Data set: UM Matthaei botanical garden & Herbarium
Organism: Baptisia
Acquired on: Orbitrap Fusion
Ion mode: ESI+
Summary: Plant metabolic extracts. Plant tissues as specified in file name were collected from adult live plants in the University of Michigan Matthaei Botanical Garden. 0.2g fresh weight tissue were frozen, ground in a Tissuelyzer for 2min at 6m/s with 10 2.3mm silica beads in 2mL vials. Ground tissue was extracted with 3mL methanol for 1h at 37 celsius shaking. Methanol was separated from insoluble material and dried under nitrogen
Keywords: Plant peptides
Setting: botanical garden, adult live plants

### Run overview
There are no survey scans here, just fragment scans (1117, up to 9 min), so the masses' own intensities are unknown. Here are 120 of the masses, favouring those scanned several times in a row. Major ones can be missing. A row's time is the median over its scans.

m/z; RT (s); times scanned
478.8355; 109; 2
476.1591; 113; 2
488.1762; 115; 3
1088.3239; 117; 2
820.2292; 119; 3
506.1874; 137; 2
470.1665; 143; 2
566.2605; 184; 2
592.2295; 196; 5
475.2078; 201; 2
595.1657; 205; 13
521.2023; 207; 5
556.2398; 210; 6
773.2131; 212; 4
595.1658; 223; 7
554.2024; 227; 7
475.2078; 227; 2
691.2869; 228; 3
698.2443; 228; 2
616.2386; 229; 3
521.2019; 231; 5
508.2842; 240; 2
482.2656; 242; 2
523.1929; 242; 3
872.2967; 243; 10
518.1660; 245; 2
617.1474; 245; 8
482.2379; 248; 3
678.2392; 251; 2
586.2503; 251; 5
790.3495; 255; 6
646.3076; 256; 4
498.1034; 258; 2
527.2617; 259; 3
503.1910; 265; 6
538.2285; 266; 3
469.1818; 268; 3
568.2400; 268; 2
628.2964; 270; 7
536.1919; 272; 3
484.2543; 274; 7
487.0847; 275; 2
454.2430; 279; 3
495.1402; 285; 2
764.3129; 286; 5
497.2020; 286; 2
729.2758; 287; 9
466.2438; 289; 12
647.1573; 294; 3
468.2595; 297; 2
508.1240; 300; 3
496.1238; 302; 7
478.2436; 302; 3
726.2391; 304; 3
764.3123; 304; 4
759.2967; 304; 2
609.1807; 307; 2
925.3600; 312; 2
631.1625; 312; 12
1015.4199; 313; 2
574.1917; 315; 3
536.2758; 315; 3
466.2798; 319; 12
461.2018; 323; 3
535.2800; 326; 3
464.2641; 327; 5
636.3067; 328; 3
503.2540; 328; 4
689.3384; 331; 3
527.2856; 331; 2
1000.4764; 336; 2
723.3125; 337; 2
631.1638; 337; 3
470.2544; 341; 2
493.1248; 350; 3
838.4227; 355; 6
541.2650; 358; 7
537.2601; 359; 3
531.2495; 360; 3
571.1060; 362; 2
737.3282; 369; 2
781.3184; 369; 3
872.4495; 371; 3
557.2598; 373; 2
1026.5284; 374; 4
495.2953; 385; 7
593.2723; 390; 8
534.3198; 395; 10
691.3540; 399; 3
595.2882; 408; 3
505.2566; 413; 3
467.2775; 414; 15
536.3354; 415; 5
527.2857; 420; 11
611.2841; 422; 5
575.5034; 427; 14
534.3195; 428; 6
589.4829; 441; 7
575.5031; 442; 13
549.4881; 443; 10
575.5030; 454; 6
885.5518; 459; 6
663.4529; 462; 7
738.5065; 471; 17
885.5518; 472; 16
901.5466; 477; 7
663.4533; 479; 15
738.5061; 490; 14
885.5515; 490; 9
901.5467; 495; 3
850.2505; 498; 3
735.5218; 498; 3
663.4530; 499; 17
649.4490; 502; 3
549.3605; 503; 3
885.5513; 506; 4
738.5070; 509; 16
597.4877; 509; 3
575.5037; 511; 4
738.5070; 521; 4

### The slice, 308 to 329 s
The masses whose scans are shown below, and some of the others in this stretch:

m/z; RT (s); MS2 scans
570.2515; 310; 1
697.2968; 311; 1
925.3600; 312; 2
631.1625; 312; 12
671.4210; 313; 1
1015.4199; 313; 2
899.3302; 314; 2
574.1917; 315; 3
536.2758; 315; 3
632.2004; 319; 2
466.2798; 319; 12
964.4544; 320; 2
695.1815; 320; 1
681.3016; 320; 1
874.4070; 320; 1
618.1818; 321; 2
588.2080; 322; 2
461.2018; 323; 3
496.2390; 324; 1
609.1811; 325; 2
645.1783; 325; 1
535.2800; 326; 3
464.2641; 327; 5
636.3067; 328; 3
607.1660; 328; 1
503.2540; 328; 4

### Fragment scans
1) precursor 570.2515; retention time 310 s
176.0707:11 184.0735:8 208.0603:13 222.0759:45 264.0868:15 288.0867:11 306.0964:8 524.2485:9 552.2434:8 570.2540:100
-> Candidate ion formulas, none certain: C25H41NNaO12+, score 0.67. The first would be C25H41NO12 as [M+Na]+. Under C25H41NNaO12+: peaks explained: 552.2434 C25H39NNaO11+, 524.2485 C24H39NNaO10+, 306.0964 C15H16NO6+, 288.0867 C15H14NO5+, 264.0868 C13H14NO5+, 222.0759 C11H12NO4+, 208.0603 C10H10NO4+, 176.0707 C10H10NO2+.

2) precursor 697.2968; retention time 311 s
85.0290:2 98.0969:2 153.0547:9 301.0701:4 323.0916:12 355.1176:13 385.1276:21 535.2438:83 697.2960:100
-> Precursor loses C6H10O5 to 535.2438. Low-mass fragments fit 153.0547 C8H9O3+.

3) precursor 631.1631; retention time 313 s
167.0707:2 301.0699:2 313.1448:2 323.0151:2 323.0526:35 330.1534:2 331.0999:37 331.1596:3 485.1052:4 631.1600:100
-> Likely formula C28H32O15 ([M+Na]+, ion C28H32NaO15+). Confidence 0.97. Likely class: Flavonoids.
Peak formulas, by exact mass: 167.0707 C9H11O3+; 301.0699 C16H13O6+; 323.0526 C16H12NaO6+; 331.0999 C12H20NaO9+; 485.1052 C22H22NaO11+ (C6H10O4 lost); 631.1600 C28H32NaO15+ precursor
Possible structures for C28H32O15 [M+Na]+ (probability): COc1ccc(-c2oc3cc(OC4OC(CO)C(O)C(O)C4OC4OC(C)C(O)C(O)C4O)cc(O)c3c(=O)c2O)cc1: 10%; not listed: 90%

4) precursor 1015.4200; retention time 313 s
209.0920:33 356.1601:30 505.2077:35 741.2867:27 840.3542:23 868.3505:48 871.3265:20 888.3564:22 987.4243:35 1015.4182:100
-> Best ion formula, uncertain: C53H59N8O13+. Confidence 0.56.
Peak formulas, by exact mass: 209.0920 C10H13N2O3+; 356.1601 C19H22N3O4+; 840.3542 C43H50N7O11+ (C10H9NO2 lost); 868.3505 C44H50N7O12+ (C9H9NO lost); 871.3265 C42H47N8O13+ (C11H12 lost); 987.4243 C52H59N8O12+ (CO lost); 1015.4182 C53H59N8O13+ precursor

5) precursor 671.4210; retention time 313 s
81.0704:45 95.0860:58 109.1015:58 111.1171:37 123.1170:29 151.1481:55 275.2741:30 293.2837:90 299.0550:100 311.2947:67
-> Composition C32H63O14+; not identified further. Confidence 0.96.
Peak formulas, by exact mass: 81.0704 C6H9+; 95.0860 C7H11+; 109.1015 C8H13+; 111.1171 C8H15+; 123.1170 C9H15+; 151.1481 C11H19+; 275.2741 C20H35+; 293.2837 C20H37O+; 311.2947 C20H39O2+

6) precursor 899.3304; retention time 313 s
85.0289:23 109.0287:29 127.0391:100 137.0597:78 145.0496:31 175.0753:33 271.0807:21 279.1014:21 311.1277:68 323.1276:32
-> Best ion formula, uncertain: C40H55N2O21+. This ion alone may not settle the call. Confidence 0.61.
Peak formulas, by exact mass: 85.0289 C4H5O2+; 109.0287 C6H5O2+; 127.0391 C6H7O3+; 137.0597 C8H9O2+; 145.0496 C6H9O4+; 175.0753 C11H11O2+; 271.0807 C12H15O7+; 279.1014 C18H15O3+; 311.1277 C19H19O4+; 323.1276 C20H19O4+

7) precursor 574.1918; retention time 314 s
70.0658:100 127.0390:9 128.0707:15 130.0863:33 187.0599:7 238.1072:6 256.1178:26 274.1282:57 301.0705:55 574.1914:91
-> Low-mass fragments fit 130.0863 C6H12NO2+, 128.0707 C6H10NO2+, 127.0390 C6H7O3+.

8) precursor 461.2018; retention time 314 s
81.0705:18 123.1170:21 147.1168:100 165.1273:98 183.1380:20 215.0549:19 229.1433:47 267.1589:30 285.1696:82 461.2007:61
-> Best ion formula, uncertain: C21H33O11+. Confidence 0.78.
Peak formulas, by exact mass: 81.0705 C6H9+; 123.1170 C9H15+; 147.1168 C11H15+; 165.1273 C11H17O+; 183.1380 C11H19O2+; 215.0549 C9H11O6+; 229.1433 C12H21O4+; 267.1589 C15H23O4+ (C6H10O7 lost); 285.1696 C15H25O5+ (C6H8O6 lost); 461.2007 C21H33O11+ precursor

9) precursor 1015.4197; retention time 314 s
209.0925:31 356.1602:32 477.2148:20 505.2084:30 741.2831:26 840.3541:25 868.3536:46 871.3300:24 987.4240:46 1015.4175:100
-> Best ion formula, uncertain: C53H59N8O13+. Confidence 0.56.
Peak formulas, by exact mass: 209.0925 C10H13N2O3+; 356.1602 C19H22N3O4+; 987.4240 C52H59N8O12+ (CO lost); 1015.4175 C53H59N8O13+ precursor

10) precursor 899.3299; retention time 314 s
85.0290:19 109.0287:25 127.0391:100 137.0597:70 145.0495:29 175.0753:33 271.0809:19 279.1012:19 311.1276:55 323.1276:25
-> Low-mass fragments fit 145.0495 C6H9O4+, 127.0391 C6H7O3+, 109.0287 C6H5O2+, 85.0290 C4H5O2+.

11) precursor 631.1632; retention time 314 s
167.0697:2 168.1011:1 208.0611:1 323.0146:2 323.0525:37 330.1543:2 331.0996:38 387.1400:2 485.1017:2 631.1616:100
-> Likely formula C28H32O15 ([M+Na]+, ion C28H32NaO15+). Confidence 0.98. Likely class: Flavonoids.
Peak formulas, by exact mass: 167.0697 C9H11O3+; 323.0525 C16H12NaO6+; 331.0996 C12H20NaO9+; 631.1616 C28H32NaO15+ precursor
Possible structures for C28H32O15 [M+Na]+ (probability): COc1ccc(-c2oc3cc(OC4OC(CO)C(O)C(O)C4OC4OC(C)C(O)C(O)C4O)cc(O)c3c(=O)c2O)cc1: 10%; not listed: 90%

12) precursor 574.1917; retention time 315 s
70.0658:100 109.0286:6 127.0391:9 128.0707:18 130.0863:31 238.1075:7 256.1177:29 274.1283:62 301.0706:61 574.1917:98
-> Low-mass fragments fit 130.0863 C6H12NO2+, 128.0707 C6H10NO2+, 127.0391 C6H7O3+, 109.0286 C6H5O2+.

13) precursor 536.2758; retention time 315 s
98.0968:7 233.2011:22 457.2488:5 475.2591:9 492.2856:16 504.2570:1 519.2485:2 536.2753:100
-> Precursor loses CO2 to 492.2856. Candidate ion formulas, none certain: C30H38N3O6+, score 0.83. The first would be C30H37N3O6 as [M+H]+. Under C30H38N3O6+: fragments: 519.2485 C30H35N2O6+, 492.2856 C29H38N3O4+, 475.2591 C29H35N2O4+, 457.2488 C29H33N2O3+, 233.2011 C15H25N2+, 98.0968 C6H12N+.

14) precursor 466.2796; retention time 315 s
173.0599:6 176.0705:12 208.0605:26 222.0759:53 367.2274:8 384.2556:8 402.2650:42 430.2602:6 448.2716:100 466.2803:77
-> Likely formula C25H39NO7 ([M+H]+, ion C25H40NO7+). Confidence 0.74.
Peak formulas, by exact mass: 173.0599 C11H9O2+; 176.0705 C10H10NO2+; 208.0605 C10H10NO4+; 222.0759 C11H12NO4+; 367.2274 C24H31O3+; 402.2650 C24H36NO4+ (CH2O2 + H2O lost); 430.2602 C25H36NO5+ (2 H2O lost); 466.2803 C25H40NO7+ precursor

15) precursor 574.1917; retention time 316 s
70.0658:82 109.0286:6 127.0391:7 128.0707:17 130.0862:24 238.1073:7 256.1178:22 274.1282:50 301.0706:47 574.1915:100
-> Low-mass fragments fit 130.0862 C6H12NO2+, 128.0707 C6H10NO2+, 127.0391 C6H7O3+, 109.0286 C6H5O2+.

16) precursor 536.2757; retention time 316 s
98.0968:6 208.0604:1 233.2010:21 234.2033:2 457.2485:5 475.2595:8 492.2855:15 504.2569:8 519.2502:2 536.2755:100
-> Precursor loses CO2 to 492.2855. Candidate ion formulas, none certain: C30H38N3O6+, score 0.82. The first would be C30H37N3O6 as [M+H]+. Under C30H38N3O6+: assigned ions: 519.2502 C30H35N2O6+, 492.2855 C29H38N3O4+, 475.2595 C29H35N2O4+, 457.2485 C29H33N2O3+, 233.2010 C15H25N2+, 208.0604 C10H10NO4+, 98.0968 C6H12N+.

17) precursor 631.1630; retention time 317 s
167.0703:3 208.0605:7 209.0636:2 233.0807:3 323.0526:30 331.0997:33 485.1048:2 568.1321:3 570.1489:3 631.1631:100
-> Likely formula C28H32O15 ([M+Na]+, ion C28H32NaO15+). Confidence 0.94. Likely class: Flavonoids.
Peak formulas, by exact mass: 167.0703 C9H11O3+; 233.0807 C13H13O4+; 323.0526 C16H12NaO6+; 331.0997 C12H20NaO9+; 485.1048 C22H22NaO11+ (C6H10O4 lost); 631.1631 C28H32NaO15+ precursor
Possible structures for C28H32O15 [M+Na]+ (probability): COc1ccc(-c2oc3cc(OC4OC(CO)C(O)C(O)C4OC4OC(C)C(O)C(O)C4O)cc(O)c3c(=O)c2O)cc1: 10%; not listed: 90%

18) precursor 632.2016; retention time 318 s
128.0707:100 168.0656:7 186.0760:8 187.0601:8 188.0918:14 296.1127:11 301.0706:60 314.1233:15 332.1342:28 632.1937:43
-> Candidate ion formulas, none certain: C23H38NO19+, score 0.51. Under C23H38NO19+: fragments: 332.1342 C14H22NO8+, 314.1233 C14H20NO7+, 301.0706 C16H13O6+, 296.1127 C14H18NO6+, 188.0918 C8H14NO4+, 187.0601 C8H11O5+, 186.0760 C8H12NO4+, 168.0656 C8H10NO3+, 128.0707 C6H10NO2+.

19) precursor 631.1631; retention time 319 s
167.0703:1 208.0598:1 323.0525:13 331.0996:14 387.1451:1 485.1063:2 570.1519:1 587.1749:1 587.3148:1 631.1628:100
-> Likely formula C28H32O15 ([M+Na]+, ion C28H32NaO15+). Confidence 0.96. Likely class: Flavonoids.
Peak formulas, by exact mass: 167.0703 C9H11O3+; 323.0525 C16H12NaO6+; 331.0996 C12H20NaO9+; 387.1451 C21H23O7+; 485.1063 C22H22NaO11+ (C6H10O4 lost); 587.1749 C27H32NaO13+ (CO2 lost); 631.1628 C28H32NaO15+ precursor
Possible structures for C28H32O15 [M+Na]+ (probability): COc1ccc(-c2oc3cc(OC4OC(CO)C(O)C(O)C4OC4OC(C)C(O)C(O)C4O)cc(O)c3c(=O)c2O)cc1: 10%; not listed: 90%

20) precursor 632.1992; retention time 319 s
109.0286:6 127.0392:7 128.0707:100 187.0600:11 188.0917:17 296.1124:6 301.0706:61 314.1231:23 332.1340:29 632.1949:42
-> Low-mass fragments fit 128.0707 C6H10NO2+, 127.0392 C6H7O3+, 109.0286 C6H5O2+. Candidate ion formulas, none certain: C30H34NO14+, score 0.40.

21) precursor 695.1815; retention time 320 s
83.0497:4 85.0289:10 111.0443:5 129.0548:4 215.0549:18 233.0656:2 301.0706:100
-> Composition C31H35O18+; not identified further. Confidence 1.00. Likely class: Flavonoids.
Peak formulas, by exact mass: 85.0289 C4H5O2+; 111.0443 C6H7O2+; 129.0548 C6H9O3+; 215.0549 C9H11O6+; 301.0706 C16H13O6+

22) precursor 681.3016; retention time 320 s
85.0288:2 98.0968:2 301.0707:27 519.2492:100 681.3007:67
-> Precursor loses C6H10O5 to 519.2492. Candidate ion formulas, none certain: C36H45N2O11+, score 0.13.

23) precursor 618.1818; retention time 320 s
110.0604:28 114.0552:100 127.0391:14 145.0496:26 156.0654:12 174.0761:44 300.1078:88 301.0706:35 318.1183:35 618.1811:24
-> Candidate ion formulas, none certain: C29H32NO14+, score 0.85. Under C29H32NO14+: assigned ions: 318.1183 C13H20NO8+, 301.0706 C16H13O6+, 300.1078 C13H18NO7+, 174.0761 C7H12NO4+, 156.0654 C7H10NO3+, 145.0496 C6H9O4+, 127.0391 C6H7O3+.

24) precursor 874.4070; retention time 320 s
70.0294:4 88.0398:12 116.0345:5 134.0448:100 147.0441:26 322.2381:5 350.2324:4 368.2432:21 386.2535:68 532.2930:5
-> Low-mass fragments fit 116.0345 C4H6NO3+, 88.0398 C3H6NO2+.

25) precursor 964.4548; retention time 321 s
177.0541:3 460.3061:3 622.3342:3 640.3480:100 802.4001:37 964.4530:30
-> Precursor loses C6H10O5 to 802.4001, C12H20O10 to 640.3480.

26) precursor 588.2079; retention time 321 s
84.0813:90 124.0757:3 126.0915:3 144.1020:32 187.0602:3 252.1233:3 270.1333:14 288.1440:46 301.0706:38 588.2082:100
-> Best ion formula, uncertain: C29H34NO12+. This scan alone may not settle the call. Confidence 0.70.
Peak formulas, by exact mass: 270.1333 C13H20NO5+; 288.1440 C13H22NO6+; 301.0706 C16H13O6+; 588.2082 C29H34NO12+ precursor

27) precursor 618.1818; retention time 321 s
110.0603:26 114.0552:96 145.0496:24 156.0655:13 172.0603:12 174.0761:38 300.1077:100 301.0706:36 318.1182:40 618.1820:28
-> Candidate ion formulas, none certain: C29H32NO14+, score 0.86. Under C29H32NO14+: assigned product ions: 318.1182 C13H20NO8+, 301.0706 C16H13O6+, 300.1077 C13H18NO7+, 174.0761 C7H12NO4+, 172.0603 C7H10NO4+, 156.0655 C7H10NO3+, 145.0496 C6H9O4+.

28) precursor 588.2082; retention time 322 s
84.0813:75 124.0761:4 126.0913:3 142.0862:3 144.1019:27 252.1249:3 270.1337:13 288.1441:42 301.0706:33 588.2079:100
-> Best ion formula, uncertain: C29H34NO12+. This scan alone may not settle the call. Confidence 0.71.
Peak formulas, by exact mass: 270.1337 C13H20NO5+; 288.1441 C13H22NO6+; 301.0706 C16H13O6+; 588.2079 C29H34NO12+ precursor

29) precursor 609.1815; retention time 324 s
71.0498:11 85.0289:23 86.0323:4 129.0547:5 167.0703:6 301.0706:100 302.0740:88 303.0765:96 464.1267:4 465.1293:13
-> Tentatively Diosmin, COc1ccc(-c2cc(=O)c3c(O)cc(OC4OC(COC5OC(C)C(O)C(O)C5O)C(O)C(O)C4O)cc3o2)cc1O or a related isomer (C28H32O15, [M+H]+).

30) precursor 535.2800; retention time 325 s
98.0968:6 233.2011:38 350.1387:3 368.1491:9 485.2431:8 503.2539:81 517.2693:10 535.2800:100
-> Likely formula C31H38N2O6 ([M+H]+, ion C31H39N2O6+). Confidence 0.83.
Peak formulas, by exact mass: 98.0968 C6H12N+; 233.2011 C15H25N2+; 368.1491 C21H22NO5+ (C10H17NO lost); 485.2431 C30H33N2O4+; 503.2539 C30H35N2O5+ (CH4O lost); 517.2693 C31H37N2O5+ (H2O lost); 535.2800 C31H39N2O6+ precursor
Possible structures for C31H38N2O6 [M+H]+ (probability): COc1cc(C(CC(=O)N2CCCC3=CC4CC(CN5CCCCC45)C32)c2oc(C)cc(=O)c2O)ccc1O (in silico): 11%; not listed: 89%

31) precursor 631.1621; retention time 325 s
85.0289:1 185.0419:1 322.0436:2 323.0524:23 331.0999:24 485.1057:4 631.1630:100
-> Likely formula C28H32O15 ([M+Na]+, ion C28H32NaO15+). Confidence 0.99. Likely class: Flavonoids.
Peak formulas, by exact mass: 323.0524 C16H12NaO6+; 331.0999 C12H20NaO9+; 485.1057 C22H22NaO11+ (C6H10O4 lost); 631.1630 C28H32NaO15+ precursor
Possible structures for C28H32O15 [M+Na]+ (probability): COc1ccc(-c2oc3cc(OC4OC(CO)C(O)C(O)C4OC4OC(C)C(O)C(O)C4O)cc(O)c3c(=O)c2O)cc1: 10%; not listed: 90%

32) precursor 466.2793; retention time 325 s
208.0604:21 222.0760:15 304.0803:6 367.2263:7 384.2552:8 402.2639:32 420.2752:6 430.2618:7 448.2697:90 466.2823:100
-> Composition C25H40NO7+; not identified further. Confidence 0.99.
Peak formulas, by exact mass: 208.0604 C10H10NO4+; 222.0760 C11H12NO4+; 367.2263 C24H31O3+; 402.2639 C24H36NO4+ (CH2O2 + H2O lost); 420.2752 C24H38NO5+ (CH2O2 lost); 448.2697 C25H38NO6+ (H2O lost); 466.2823 C25H40NO7+ precursor

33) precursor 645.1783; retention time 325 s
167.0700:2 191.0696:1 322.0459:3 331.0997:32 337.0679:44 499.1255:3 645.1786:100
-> Pectolinarin, COc1ccc(-c2cc(=O)c3c(O)c(OC)c(OC4OC(COC5OC(C)C(O)C(O)C5O)C(O)C(O)C4O)cc3o2)cc1 or a close isomer (C29H34O15, [M+Na]+). Confidence 0.92. Likely class: Flavonoids.
Peak formulas, by exact mass: 167.0700 C9H11O3+; 331.0997 C12H20NaO9+; 337.0679 C17H14NaO6+; 499.1255 C25H23O11+; 645.1786 C29H34NaO15+ precursor

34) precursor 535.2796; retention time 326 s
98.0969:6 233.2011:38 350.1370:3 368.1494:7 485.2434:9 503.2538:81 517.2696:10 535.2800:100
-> Likely formula C31H38N2O6 ([M+H]+, ion C31H39N2O6+). Confidence 0.83.
Peak formulas, by exact mass: 98.0969 C6H12N+; 233.2011 C15H25N2+; 368.1494 C21H22NO5+ (C10H17NO lost); 485.2434 C30H33N2O4+; 503.2538 C30H35N2O5+ (CH4O lost); 517.2696 C31H37N2O5+ (H2O lost); 535.2800 C31H39N2O6+ precursor
Possible structures for C31H38N2O6 [M+H]+ (probability): COc1cc(C(CC(=O)N2CCCC3=CC4CC(CN5CCCCC45)C32)c2oc(C)cc(=O)c2O)ccc1O (in silico): 11%; not listed: 89%

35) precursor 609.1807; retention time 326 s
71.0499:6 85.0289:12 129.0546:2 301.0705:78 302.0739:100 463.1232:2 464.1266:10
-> Composition C28H33O15+; not identified further.

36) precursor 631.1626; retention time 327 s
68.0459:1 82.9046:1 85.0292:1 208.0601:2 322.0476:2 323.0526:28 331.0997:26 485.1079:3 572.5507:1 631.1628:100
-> Likely formula C28H32O15 ([M+Na]+, ion C28H32NaO15+). Confidence 0.99. Likely class: Flavonoids.
Peak formulas, by exact mass: 85.0292 C4H5O2+; 323.0526 C16H12NaO6+; 331.0997 C12H20NaO9+; 485.1079 C24H21O11+; 631.1628 C28H32NaO15+ precursor
Possible structures for C28H32O15 [M+Na]+ (probability): COc1ccc(-c2oc3cc(OC4OC(CO)C(O)C(O)C4OC4OC(C)C(O)C(O)C4O)cc(O)c3c(=O)c2O)cc1: 10%; not listed: 90%

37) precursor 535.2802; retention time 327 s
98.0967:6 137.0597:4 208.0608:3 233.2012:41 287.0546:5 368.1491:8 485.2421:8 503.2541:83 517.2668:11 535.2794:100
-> Likely formula C31H38N2O6 ([M+H]+, ion C31H39N2O6+). Confidence 0.83.
Peak formulas, by exact mass: 98.0967 C6H12N+; 137.0597 C8H9O2+; 233.2012 C15H25N2+; 287.0546 C15H11O6+; 368.1491 C21H22NO5+ (C10H17NO lost); 485.2421 C30H33N2O4+; 503.2541 C30H35N2O5+ (CH4O lost); 535.2794 C31H39N2O6+ precursor
Possible structures for C31H38N2O6 [M+H]+ (probability): COc1cc(C(CC(=O)N2CCCC3=CC4CC(CN5CCCCC45)C32)c2oc(C)cc(=O)c2O)ccc1O (in silico): 11%; not listed: 89%

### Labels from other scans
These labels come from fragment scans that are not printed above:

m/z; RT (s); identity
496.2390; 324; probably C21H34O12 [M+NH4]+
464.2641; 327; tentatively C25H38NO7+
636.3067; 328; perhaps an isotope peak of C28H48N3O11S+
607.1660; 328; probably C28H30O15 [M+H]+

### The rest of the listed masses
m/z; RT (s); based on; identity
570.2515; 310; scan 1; unlabelled
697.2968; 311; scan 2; unlabelled
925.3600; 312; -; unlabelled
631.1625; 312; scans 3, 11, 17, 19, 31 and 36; probably C28H32O15 [M+Na]+
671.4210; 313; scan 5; C32H63O14+
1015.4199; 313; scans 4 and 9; tentatively C53H59N8O13+
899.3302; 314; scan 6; tentatively C40H55N2O21+
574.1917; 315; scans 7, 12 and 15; unlabelled
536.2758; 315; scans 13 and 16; unlabelled
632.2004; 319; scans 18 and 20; unlabelled
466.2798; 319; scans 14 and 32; probably C25H39NO7 [M+H]+
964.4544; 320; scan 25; unlabelled
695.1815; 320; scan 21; C31H35O18+
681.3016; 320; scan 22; unlabelled
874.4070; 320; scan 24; unlabelled
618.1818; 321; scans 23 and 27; unlabelled
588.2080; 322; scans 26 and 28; tentatively C29H34NO12+
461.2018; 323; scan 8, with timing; probably [M+H-H2O]+ of the molecule that gives 496.2390 (C21H34O12)
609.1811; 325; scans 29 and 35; tentatively Diosmin or an isomer, C28H32O15 [M+H]+
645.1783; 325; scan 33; Pectolinarin or an isomer, C29H34O15 [M+Na]+
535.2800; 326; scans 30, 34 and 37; probably C31H38N2O6 [M+H]+
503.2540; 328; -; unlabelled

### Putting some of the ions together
- At 324 s, 2 masses probably come from one molecule, C21H34O12: 496.2390 [M+NH4]+ and 461.2018 [M+H-H2O]+.